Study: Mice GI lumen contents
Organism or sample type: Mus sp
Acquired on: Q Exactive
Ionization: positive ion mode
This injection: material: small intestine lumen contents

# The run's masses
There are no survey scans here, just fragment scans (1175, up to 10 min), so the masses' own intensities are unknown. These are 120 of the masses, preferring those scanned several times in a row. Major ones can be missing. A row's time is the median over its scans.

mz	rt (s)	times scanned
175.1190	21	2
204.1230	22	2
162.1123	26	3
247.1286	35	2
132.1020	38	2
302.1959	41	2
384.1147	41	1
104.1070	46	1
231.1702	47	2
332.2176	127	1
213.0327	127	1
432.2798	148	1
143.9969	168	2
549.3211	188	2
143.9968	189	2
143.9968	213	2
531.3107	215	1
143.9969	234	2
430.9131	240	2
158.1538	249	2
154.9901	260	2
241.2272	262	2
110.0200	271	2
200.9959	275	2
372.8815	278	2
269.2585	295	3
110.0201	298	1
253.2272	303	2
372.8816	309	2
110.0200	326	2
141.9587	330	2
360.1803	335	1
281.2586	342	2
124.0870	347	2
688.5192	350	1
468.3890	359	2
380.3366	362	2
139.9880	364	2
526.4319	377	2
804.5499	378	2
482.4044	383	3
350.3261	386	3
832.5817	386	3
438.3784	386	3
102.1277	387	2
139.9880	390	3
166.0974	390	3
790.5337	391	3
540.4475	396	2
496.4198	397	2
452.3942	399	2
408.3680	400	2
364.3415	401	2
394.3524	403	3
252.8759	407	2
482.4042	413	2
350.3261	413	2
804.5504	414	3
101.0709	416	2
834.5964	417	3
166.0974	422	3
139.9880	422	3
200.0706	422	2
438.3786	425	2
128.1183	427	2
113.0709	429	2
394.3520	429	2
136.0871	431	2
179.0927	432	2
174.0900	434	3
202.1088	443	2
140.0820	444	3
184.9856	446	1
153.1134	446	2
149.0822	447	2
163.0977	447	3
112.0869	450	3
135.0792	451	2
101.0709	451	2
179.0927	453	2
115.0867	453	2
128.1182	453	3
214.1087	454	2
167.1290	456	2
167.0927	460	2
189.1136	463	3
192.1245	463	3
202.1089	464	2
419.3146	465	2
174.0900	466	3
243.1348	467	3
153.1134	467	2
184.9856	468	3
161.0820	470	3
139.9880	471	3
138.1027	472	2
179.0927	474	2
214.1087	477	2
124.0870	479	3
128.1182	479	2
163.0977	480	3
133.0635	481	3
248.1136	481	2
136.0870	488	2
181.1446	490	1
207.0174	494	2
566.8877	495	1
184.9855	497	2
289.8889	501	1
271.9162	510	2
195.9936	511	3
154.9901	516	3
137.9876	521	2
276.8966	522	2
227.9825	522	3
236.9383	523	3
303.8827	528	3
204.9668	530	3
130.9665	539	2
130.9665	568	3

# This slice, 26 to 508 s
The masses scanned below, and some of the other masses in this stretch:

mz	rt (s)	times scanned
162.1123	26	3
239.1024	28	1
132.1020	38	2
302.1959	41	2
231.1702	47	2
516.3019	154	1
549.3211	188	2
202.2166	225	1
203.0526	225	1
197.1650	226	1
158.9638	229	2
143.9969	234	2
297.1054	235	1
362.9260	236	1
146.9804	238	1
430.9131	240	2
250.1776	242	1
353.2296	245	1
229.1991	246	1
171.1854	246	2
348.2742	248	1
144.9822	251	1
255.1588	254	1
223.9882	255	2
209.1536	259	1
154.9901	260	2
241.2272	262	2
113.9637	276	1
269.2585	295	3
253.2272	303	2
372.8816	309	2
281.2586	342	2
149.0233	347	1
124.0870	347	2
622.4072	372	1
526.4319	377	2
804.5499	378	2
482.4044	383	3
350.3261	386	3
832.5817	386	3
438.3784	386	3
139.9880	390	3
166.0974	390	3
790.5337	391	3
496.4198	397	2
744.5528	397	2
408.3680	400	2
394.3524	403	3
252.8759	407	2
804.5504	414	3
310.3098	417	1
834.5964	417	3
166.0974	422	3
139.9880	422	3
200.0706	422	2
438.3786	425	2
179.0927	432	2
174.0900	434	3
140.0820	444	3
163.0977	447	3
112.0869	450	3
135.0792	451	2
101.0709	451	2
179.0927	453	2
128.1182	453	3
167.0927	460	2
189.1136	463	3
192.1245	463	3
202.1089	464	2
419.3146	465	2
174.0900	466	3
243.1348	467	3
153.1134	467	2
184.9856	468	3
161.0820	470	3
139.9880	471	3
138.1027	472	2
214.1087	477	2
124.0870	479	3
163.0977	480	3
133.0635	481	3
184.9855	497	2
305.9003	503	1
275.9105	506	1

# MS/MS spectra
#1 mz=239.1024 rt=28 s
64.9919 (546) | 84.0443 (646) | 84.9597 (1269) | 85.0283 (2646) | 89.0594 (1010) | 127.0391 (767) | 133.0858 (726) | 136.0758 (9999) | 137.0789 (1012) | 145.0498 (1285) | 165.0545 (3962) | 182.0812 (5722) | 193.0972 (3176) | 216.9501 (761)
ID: Likely Gly-Tyr, NCC(=O)NC(Cc1ccc(O)cc1)C(=O)O or a close isomer (C11H14N2O4, [M+H]+). (p = 0.88). Likely class: Carboxylic acids and derivatives.
Peak formulas, by exact mass:
84.0443 C4H6NO+ (C7H9NO3 lost)
85.0283 C4H5O2+ (C7H10N2O2 lost)
89.0594 C4H9O2+ (C7H6N2O2 lost)
127.0391 C6H7O3+ (C5H8N2O lost)
136.0758 C8H10NO+ (C3H5NO3 lost)
145.0498 C6H9O4+ (C5H6N2 lost)
165.0545 C9H9O3+ (C2H6N2O lost)
182.0812 C9H12NO3+ (C2H3NO lost)
193.0972 C10H13N2O2+ (CH2O2 lost)

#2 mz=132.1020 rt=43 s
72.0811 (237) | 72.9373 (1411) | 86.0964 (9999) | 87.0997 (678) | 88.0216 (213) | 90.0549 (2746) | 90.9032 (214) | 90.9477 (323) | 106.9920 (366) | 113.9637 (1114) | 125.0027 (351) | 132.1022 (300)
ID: Ion C6H14NO2+, likely [M+H]+ of C6H13NO2; structure open. (p = 0.93). Likely class: Carboxylic acids and derivatives. This scan alone may not settle the call.
Structure candidates for C6H13NO2 [M+H]+, most likely first:
0.26 Leucine, CC(C)CC(N)C(=O)O
0.11 Isoleucine, CCC(C)C(N)C(=O)O
0.05 Norleucine, CCCCC(N)C(=O)O
0.58 other
Peak formulas, by exact mass:
86.0964 C5H12N+ (CH2O2 lost)
90.0549 C3H8NO2+ (C3H6 lost)
132.1022 C6H14NO2+ (precursor)

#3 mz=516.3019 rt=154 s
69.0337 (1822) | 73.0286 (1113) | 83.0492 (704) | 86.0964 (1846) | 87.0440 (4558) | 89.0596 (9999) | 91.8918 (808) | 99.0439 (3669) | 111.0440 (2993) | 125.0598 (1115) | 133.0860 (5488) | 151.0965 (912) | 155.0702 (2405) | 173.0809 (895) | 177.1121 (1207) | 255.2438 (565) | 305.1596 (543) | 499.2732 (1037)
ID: Best ion formula, uncertain: C22H46NO12+. (p = 0.69).
Structure candidates for C22H42O12 [M+NH4]+, most likely first:
0.28 OCCOCCOCCOCCOC1COC2C(OCCOCCOCCOCCO)COC12
0.06 O=C(CCCCC(=O)OCCOCCOCCOCCO)OCCOCCOCCOCCO
0.03 OCCOCCOCCOCCOCCOC1COC2C(OCCOCCOCCO)COC12 (in silico)
0.63 other
Peak formulas, by exact mass:
69.0337 C4H5O+
73.0286 C3H5O2+
83.0492 C5H7O+
87.0440 C4H7O2+
89.0596 C4H9O2+
99.0439 C5H7O2+
111.0440 C6H7O2+
125.0598 C7H9O2+
133.0860 C6H13O3+
151.0965 C6H15O4+
155.0702 C8H11O3+
173.0809 C8H13O4+
177.1121 C8H17O4+
499.2732 C22H43O12+ (NH3 lost)

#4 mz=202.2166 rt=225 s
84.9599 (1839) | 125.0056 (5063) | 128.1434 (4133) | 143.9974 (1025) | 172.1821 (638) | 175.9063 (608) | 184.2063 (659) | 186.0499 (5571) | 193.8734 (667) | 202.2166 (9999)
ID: Ion C12H28NO+, likely [M+H]+ of C12H27NO; structure open.

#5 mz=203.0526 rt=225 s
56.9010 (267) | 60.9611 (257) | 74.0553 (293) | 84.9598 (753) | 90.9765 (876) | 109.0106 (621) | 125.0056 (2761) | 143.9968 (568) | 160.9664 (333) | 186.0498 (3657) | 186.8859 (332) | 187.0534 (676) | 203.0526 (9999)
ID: Likely Diphenylsulfoxide, [O-][S+](c1ccccc1)c1ccccc1 (C12H10OS, [M+H]+). (p = 0.85). Likely class: Benzene and substituted derivatives.
Structure candidates for C12H10OS [M+H]+, most likely first:
0.85 Diphenylsulfoxide, [O-][S+](c1ccccc1)c1ccccc1
0.15 other
Peak formulas, by exact mass:
109.0106 C6H5S+ (C6H6O lost)
125.0056 C6H5OS+ (piece *[S+]([O-])c1ccccc1)
186.0498 C12H10S+•
203.0526 C12H11OS+ (precursor)

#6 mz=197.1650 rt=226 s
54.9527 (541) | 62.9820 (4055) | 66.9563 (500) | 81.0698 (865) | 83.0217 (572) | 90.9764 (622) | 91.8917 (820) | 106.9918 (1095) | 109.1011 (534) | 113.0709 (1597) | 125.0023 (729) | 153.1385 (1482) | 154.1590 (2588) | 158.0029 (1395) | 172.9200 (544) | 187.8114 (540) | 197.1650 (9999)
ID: Precursor loses HNCO to 154.1590. Fragments with one fitting formula: 154.1590 C10H20N+, 153.1385 C9H17N2+, 113.0709 C5H9N2O+, 109.1011 C8H13+, 81.0698 C6H9+.

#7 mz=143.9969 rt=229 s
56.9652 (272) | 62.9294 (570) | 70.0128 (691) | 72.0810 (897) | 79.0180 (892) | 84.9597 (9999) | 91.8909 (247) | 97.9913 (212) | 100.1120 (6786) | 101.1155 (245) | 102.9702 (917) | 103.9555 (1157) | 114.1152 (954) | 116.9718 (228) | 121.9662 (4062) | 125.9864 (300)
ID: Reads as inorganic or metal-containing ion. This scan alone may not settle the call. (p = 0.78)

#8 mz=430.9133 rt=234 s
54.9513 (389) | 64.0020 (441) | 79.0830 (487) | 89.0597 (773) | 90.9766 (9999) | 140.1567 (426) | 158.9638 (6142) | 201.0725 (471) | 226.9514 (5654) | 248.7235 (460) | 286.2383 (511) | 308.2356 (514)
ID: Reads as salt cluster ion. (p = 0.84)

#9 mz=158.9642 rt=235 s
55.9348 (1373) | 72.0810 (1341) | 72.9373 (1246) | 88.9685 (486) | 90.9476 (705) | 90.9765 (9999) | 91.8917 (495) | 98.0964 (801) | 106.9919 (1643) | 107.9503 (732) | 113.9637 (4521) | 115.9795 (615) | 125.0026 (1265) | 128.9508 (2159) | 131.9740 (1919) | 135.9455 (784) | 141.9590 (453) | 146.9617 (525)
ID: Reads as salt cluster ion. (p = 0.80)

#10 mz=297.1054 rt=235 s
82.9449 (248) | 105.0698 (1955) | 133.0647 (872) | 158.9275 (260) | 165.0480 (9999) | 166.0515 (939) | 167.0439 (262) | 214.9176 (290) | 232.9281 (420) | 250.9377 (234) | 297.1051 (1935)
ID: Tentative formulas, best first: C17H17N2OS+, score 0.75. Top candidate: [M+H]+ of C17H16N2OS. If C17H17N2OS+: assigned ions: 165.0480 C8H9N2S+, 133.0647 C9H9O+, 105.0698 C8H9+.

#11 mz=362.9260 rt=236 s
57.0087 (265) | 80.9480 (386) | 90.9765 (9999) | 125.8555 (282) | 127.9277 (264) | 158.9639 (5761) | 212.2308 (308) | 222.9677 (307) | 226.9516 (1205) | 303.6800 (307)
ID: Reads as salt cluster ion. (p = 0.94)

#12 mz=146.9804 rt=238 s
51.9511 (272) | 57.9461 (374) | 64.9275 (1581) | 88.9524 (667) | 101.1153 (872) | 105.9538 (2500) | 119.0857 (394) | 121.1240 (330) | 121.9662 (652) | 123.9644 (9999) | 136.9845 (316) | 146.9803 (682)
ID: Reads as inorganic or metal-containing ion. (p = 0.80)

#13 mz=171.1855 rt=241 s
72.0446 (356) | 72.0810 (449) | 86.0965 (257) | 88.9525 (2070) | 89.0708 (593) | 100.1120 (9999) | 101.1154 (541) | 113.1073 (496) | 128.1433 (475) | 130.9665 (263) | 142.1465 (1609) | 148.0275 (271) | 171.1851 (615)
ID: Ion C10H23N2+, likely [M+H]+ of C10H22N2; structure open. (p = 0.87).
Structure candidates for C10H22N2 [M+H]+, most likely first:
0.17 N,N,N',N'-tetraethylethene-1,2-diamine, CCN(C=CN(CC)CC)CC
0.83 other
Peak formulas, by exact mass:
72.0810 C4H10N+ (C6H13N lost)
100.1120 C6H14N+ (C4H9N lost)
113.1073 C6H13N2+ (C4H10 lost)
128.1433 C8H18N+ (C2H5N lost)
171.1851 C10H23N2+ (precursor)

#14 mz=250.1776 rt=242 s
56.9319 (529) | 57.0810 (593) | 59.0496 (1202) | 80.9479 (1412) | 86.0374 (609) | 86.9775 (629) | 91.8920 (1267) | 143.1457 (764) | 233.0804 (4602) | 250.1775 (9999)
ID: The ion is C13H25NNaO2+. Another ion of the same compound would help confirm this.

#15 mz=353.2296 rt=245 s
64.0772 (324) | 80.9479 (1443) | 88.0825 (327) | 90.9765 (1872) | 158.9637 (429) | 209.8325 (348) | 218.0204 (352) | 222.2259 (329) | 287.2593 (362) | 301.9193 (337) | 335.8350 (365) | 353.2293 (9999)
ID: Best ion formula, uncertain: C18H34NaO5+. This scan alone may not settle the call.

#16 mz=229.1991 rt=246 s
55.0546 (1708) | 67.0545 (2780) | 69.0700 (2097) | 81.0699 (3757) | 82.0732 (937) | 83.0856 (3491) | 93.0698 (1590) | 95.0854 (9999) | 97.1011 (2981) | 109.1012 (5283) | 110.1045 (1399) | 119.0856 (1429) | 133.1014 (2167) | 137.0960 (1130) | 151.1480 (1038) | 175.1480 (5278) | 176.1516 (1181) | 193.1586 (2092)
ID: The ion is C13H26NO2+. The selected precursor is its M+1 isotope peak. (p = 0.98)

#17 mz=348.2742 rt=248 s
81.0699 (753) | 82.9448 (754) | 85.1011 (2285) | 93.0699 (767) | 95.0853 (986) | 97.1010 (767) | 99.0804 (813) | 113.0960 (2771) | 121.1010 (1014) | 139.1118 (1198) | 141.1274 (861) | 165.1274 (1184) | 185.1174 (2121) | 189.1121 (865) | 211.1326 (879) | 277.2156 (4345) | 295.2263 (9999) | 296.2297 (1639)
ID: A weak lead: FA 18:1;O3, C18H34O5, [M+NH4]+. (p = 0.56).
Peak formulas, by exact mass:
81.0699 C6H9+
85.1011 C6H13+
93.0699 C7H9+
95.0853 C7H11+
97.1010 C7H13+
99.0804 C6H11O+
113.0960 C7H13O+
121.1010 C9H13+
139.1118 C9H15O+
141.1274 C9H17O+
165.1274 C11H17O+
185.1174 C10H17O3+
189.1121 C9H17O4+ (C9H21NO lost)
277.2156 C18H29O2+
295.2263 C18H31O3+ (2 H2O + NH3 lost)

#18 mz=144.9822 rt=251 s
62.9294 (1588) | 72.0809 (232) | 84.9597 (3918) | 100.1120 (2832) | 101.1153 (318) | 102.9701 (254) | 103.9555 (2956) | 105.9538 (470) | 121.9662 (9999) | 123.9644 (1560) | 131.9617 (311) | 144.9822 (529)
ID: Reads as inorganic or metal-containing ion. (p = 0.80)

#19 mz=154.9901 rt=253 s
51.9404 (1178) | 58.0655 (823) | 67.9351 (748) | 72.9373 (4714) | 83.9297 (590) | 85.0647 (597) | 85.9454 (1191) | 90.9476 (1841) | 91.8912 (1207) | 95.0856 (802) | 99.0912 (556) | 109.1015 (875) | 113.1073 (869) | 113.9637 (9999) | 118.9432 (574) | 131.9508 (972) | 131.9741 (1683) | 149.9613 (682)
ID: Reads as inorganic or metal-containing ion. (p = 0.80)

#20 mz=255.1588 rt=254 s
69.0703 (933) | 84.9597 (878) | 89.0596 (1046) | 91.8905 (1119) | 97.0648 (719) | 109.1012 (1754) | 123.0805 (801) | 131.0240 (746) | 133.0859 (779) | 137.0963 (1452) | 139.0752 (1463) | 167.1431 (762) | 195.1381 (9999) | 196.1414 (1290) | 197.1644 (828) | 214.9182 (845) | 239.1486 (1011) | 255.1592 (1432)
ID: Best ion formula, uncertain: C14H23O4+. (p = 0.56).
Peak formulas, by exact mass:
69.0703 C5H9+ (C9H14O4 lost)
97.0648 C6H9O+ (C8H14O3 lost)
109.1012 C8H13+ (C6H10O4 lost)
123.0805 C8H11O+ (C6H12O3 lost)
137.0963 C9H13O+ (C5H10O3 lost)
139.0752 C8H11O2+ (C6H12O2 lost)
167.1431 C11H19O+ (C3H4O3 lost)
195.1381 C12H19O2+ (C2H4O2 lost)
255.1592 C14H23O4+ (precursor)

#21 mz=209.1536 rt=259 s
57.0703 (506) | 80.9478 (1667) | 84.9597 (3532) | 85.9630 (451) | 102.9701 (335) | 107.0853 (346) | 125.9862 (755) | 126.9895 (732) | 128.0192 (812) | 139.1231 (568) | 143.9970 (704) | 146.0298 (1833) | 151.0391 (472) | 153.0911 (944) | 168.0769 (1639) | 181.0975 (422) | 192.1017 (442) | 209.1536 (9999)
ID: Best ion formula, uncertain: C13H21O2+. The call may need more than this one scan.

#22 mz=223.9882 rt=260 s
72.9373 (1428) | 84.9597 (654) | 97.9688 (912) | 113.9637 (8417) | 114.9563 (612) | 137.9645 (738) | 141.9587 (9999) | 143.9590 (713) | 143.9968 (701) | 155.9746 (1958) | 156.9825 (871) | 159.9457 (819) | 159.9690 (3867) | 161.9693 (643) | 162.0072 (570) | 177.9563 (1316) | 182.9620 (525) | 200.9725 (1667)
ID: Reads as inorganic or metal-containing ion. (p = 0.80)

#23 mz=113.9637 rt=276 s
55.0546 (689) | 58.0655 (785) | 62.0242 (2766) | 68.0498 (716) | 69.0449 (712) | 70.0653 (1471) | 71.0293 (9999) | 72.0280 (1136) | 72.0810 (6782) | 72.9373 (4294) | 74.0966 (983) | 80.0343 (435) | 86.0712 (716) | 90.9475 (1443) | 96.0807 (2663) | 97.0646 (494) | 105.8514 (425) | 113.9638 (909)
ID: Unassigned.

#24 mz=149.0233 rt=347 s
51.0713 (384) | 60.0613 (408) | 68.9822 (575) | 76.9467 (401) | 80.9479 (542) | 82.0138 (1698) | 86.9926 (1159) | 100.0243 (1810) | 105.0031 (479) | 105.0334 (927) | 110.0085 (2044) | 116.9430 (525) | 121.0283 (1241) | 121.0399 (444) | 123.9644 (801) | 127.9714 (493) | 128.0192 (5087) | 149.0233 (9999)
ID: The ion is C8H5O3+. This scan alone may not settle the call.

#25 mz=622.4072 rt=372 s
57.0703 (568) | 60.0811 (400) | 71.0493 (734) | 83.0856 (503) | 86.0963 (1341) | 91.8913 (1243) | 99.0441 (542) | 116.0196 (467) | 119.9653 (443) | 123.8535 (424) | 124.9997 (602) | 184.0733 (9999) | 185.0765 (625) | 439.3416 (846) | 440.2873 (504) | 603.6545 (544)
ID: Ion C31H61NO9P+, likely [M+H]+ of C31H60NO9P; structure open. (p = 0.82). Likely class: Glycerophospholipids.
Peak formulas, by exact mass:
57.0703 C4H9+
60.0811 C3H10N+
71.0493 C4H7O+
83.0856 C6H11+
86.0963 C5H12N+
99.0441 C5H7O2+
124.9997 C2H6O4P+
184.0733 C5H15NO4P+
439.3416 C26H47O5+ (C5H14NO4P lost)

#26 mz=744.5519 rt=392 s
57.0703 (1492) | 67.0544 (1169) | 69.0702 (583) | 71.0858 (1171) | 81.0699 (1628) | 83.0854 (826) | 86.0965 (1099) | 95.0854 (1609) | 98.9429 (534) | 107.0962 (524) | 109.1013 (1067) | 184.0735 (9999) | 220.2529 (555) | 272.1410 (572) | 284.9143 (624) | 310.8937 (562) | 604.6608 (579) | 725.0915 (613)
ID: Best ion formula, uncertain: C41H79NO8P+. (p = 0.75).
Peak formulas, by exact mass:
57.0703 C4H9+
67.0544 C5H7+
69.0702 C5H9+
71.0858 C5H11+
81.0699 C6H9+
83.0854 C6H11+
86.0965 C5H12N+
95.0854 C7H11+
109.1013 C8H13+
184.0735 C5H15NO4P+
272.1410 C13H23NO3P+

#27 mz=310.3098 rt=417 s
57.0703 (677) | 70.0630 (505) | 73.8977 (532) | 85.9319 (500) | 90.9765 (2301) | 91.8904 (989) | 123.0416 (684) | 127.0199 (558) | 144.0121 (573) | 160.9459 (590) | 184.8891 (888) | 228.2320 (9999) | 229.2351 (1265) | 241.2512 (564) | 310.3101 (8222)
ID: Tentatively N-cyclohexyltetradecanamide, CCCCCCCCCCCCCC(=O)NC1CCCCC1 or a related isomer (C20H39NO, [M+H]+). (p = 0.57).
Peak formulas, by exact mass:
57.0703 C4H9+
228.2320 C14H30NO+ (C6H10 lost)
310.3101 C20H40NO+ (precursor)

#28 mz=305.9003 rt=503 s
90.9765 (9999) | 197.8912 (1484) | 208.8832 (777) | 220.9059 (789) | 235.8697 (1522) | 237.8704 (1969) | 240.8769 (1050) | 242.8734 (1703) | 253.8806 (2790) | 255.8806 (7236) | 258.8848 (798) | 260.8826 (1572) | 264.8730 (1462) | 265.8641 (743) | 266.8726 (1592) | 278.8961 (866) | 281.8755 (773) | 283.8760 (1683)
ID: Reads as inorganic or metal-containing ion. (p = 0.80)

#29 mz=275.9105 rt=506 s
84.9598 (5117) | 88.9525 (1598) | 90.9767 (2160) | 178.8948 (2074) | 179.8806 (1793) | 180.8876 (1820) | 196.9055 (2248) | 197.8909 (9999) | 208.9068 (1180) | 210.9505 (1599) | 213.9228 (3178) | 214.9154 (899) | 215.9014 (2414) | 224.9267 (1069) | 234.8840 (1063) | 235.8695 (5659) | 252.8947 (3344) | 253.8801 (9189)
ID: Reads as inorganic or metal-containing ion. (p = 0.80)

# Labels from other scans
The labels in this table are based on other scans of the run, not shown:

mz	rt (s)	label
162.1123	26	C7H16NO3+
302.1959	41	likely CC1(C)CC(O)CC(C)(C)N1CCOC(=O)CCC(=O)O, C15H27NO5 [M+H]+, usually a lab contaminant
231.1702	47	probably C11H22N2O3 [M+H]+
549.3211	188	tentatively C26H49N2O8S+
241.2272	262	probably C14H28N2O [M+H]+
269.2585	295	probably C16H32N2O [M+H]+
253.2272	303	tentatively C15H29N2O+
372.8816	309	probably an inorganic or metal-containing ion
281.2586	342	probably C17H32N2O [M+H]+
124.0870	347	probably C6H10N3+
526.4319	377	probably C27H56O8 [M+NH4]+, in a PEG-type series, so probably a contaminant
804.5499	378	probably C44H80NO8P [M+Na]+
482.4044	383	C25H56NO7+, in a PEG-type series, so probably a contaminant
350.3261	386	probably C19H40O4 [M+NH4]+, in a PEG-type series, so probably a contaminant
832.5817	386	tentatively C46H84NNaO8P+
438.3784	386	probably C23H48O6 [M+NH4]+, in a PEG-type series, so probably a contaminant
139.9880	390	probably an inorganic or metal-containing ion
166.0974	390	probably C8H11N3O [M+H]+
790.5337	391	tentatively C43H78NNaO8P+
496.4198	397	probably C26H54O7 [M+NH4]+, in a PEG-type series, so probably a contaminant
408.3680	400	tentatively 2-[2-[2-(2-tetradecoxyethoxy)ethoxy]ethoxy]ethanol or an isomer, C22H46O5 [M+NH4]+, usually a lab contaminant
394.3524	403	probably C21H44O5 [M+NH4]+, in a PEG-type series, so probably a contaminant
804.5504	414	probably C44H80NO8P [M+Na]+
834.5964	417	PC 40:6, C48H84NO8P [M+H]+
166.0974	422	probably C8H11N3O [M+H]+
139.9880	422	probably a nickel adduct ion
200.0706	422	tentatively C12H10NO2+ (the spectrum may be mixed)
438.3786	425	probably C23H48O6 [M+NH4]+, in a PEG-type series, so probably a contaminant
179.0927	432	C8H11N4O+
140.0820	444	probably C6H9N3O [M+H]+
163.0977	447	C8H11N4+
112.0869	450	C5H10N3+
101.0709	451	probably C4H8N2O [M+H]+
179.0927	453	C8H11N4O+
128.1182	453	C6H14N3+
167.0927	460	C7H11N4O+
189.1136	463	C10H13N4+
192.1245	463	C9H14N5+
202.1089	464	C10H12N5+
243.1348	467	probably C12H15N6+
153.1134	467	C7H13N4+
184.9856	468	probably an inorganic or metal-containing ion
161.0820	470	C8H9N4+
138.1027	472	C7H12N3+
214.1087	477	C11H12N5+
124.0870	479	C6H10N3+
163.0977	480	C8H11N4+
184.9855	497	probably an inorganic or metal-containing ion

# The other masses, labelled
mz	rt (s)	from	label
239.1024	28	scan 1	likely Gly-Tyr or an isomer, C11H14N2O4 [M+H]+
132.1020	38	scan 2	probably C6H13NO2 [M+H]+
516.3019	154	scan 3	tentatively C22H46NO12+
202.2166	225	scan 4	probably C12H27NO [M+H]+
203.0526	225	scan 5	likely Diphenylsulfoxide, C12H10OS [M+H]+, usually a lab contaminant
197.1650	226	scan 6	unknown
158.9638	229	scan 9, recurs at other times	probably a salt cluster ion (perhaps background, or a peak's tail)
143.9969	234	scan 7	probably an inorganic or metal-containing ion
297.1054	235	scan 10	unknown
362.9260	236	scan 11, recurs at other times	probably a salt cluster ion (perhaps background, or a peak's tail)
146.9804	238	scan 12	probably an inorganic or metal-containing ion
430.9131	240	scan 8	probably a salt cluster ion
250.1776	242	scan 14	probably C13H25NNaO2+
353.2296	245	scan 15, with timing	probably [M+Na]+ of the molecule that gives 348.2742 (tentatively FA 18:1;O3)
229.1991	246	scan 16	perhaps an isotope peak of C13H26NO2+
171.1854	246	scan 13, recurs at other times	probably C10H22N2 [M+H]+ (perhaps background, or a peak's tail)
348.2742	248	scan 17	tentatively FA 18:1;O3, C18H34O5 [M+NH4]+
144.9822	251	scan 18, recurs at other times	probably an inorganic or metal-containing ion (perhaps background, or a peak's tail)
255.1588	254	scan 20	tentatively C14H23O4+
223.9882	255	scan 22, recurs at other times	probably an inorganic or metal-containing ion (perhaps background, or a peak's tail)
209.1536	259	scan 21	tentatively C13H21O2+
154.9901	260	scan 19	probably an inorganic or metal-containing ion
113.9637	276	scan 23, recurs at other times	unknown (perhaps background, or a peak's tail)
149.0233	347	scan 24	probably C8H5O3+
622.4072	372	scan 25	probably C31H60NO9P [M+H]+
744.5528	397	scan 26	tentatively C41H79NO8P+
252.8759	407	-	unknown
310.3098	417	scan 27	tentatively N-cyclohexyltetradecanamide or an isomer, C20H39NO [M+H]+, usually a lab contaminant
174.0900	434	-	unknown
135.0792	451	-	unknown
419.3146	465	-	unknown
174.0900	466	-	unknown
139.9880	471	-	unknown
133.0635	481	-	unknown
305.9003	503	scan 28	probably an inorganic or metal-containing ion
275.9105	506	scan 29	probably an inorganic or metal-containing ion

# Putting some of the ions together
- At 248 s, 2 masses probably come from one molecule, tentatively FA 18:1;O3 (C18H34O5): 348.2742 [M+NH4]+ and 353.2296 [M+Na]+.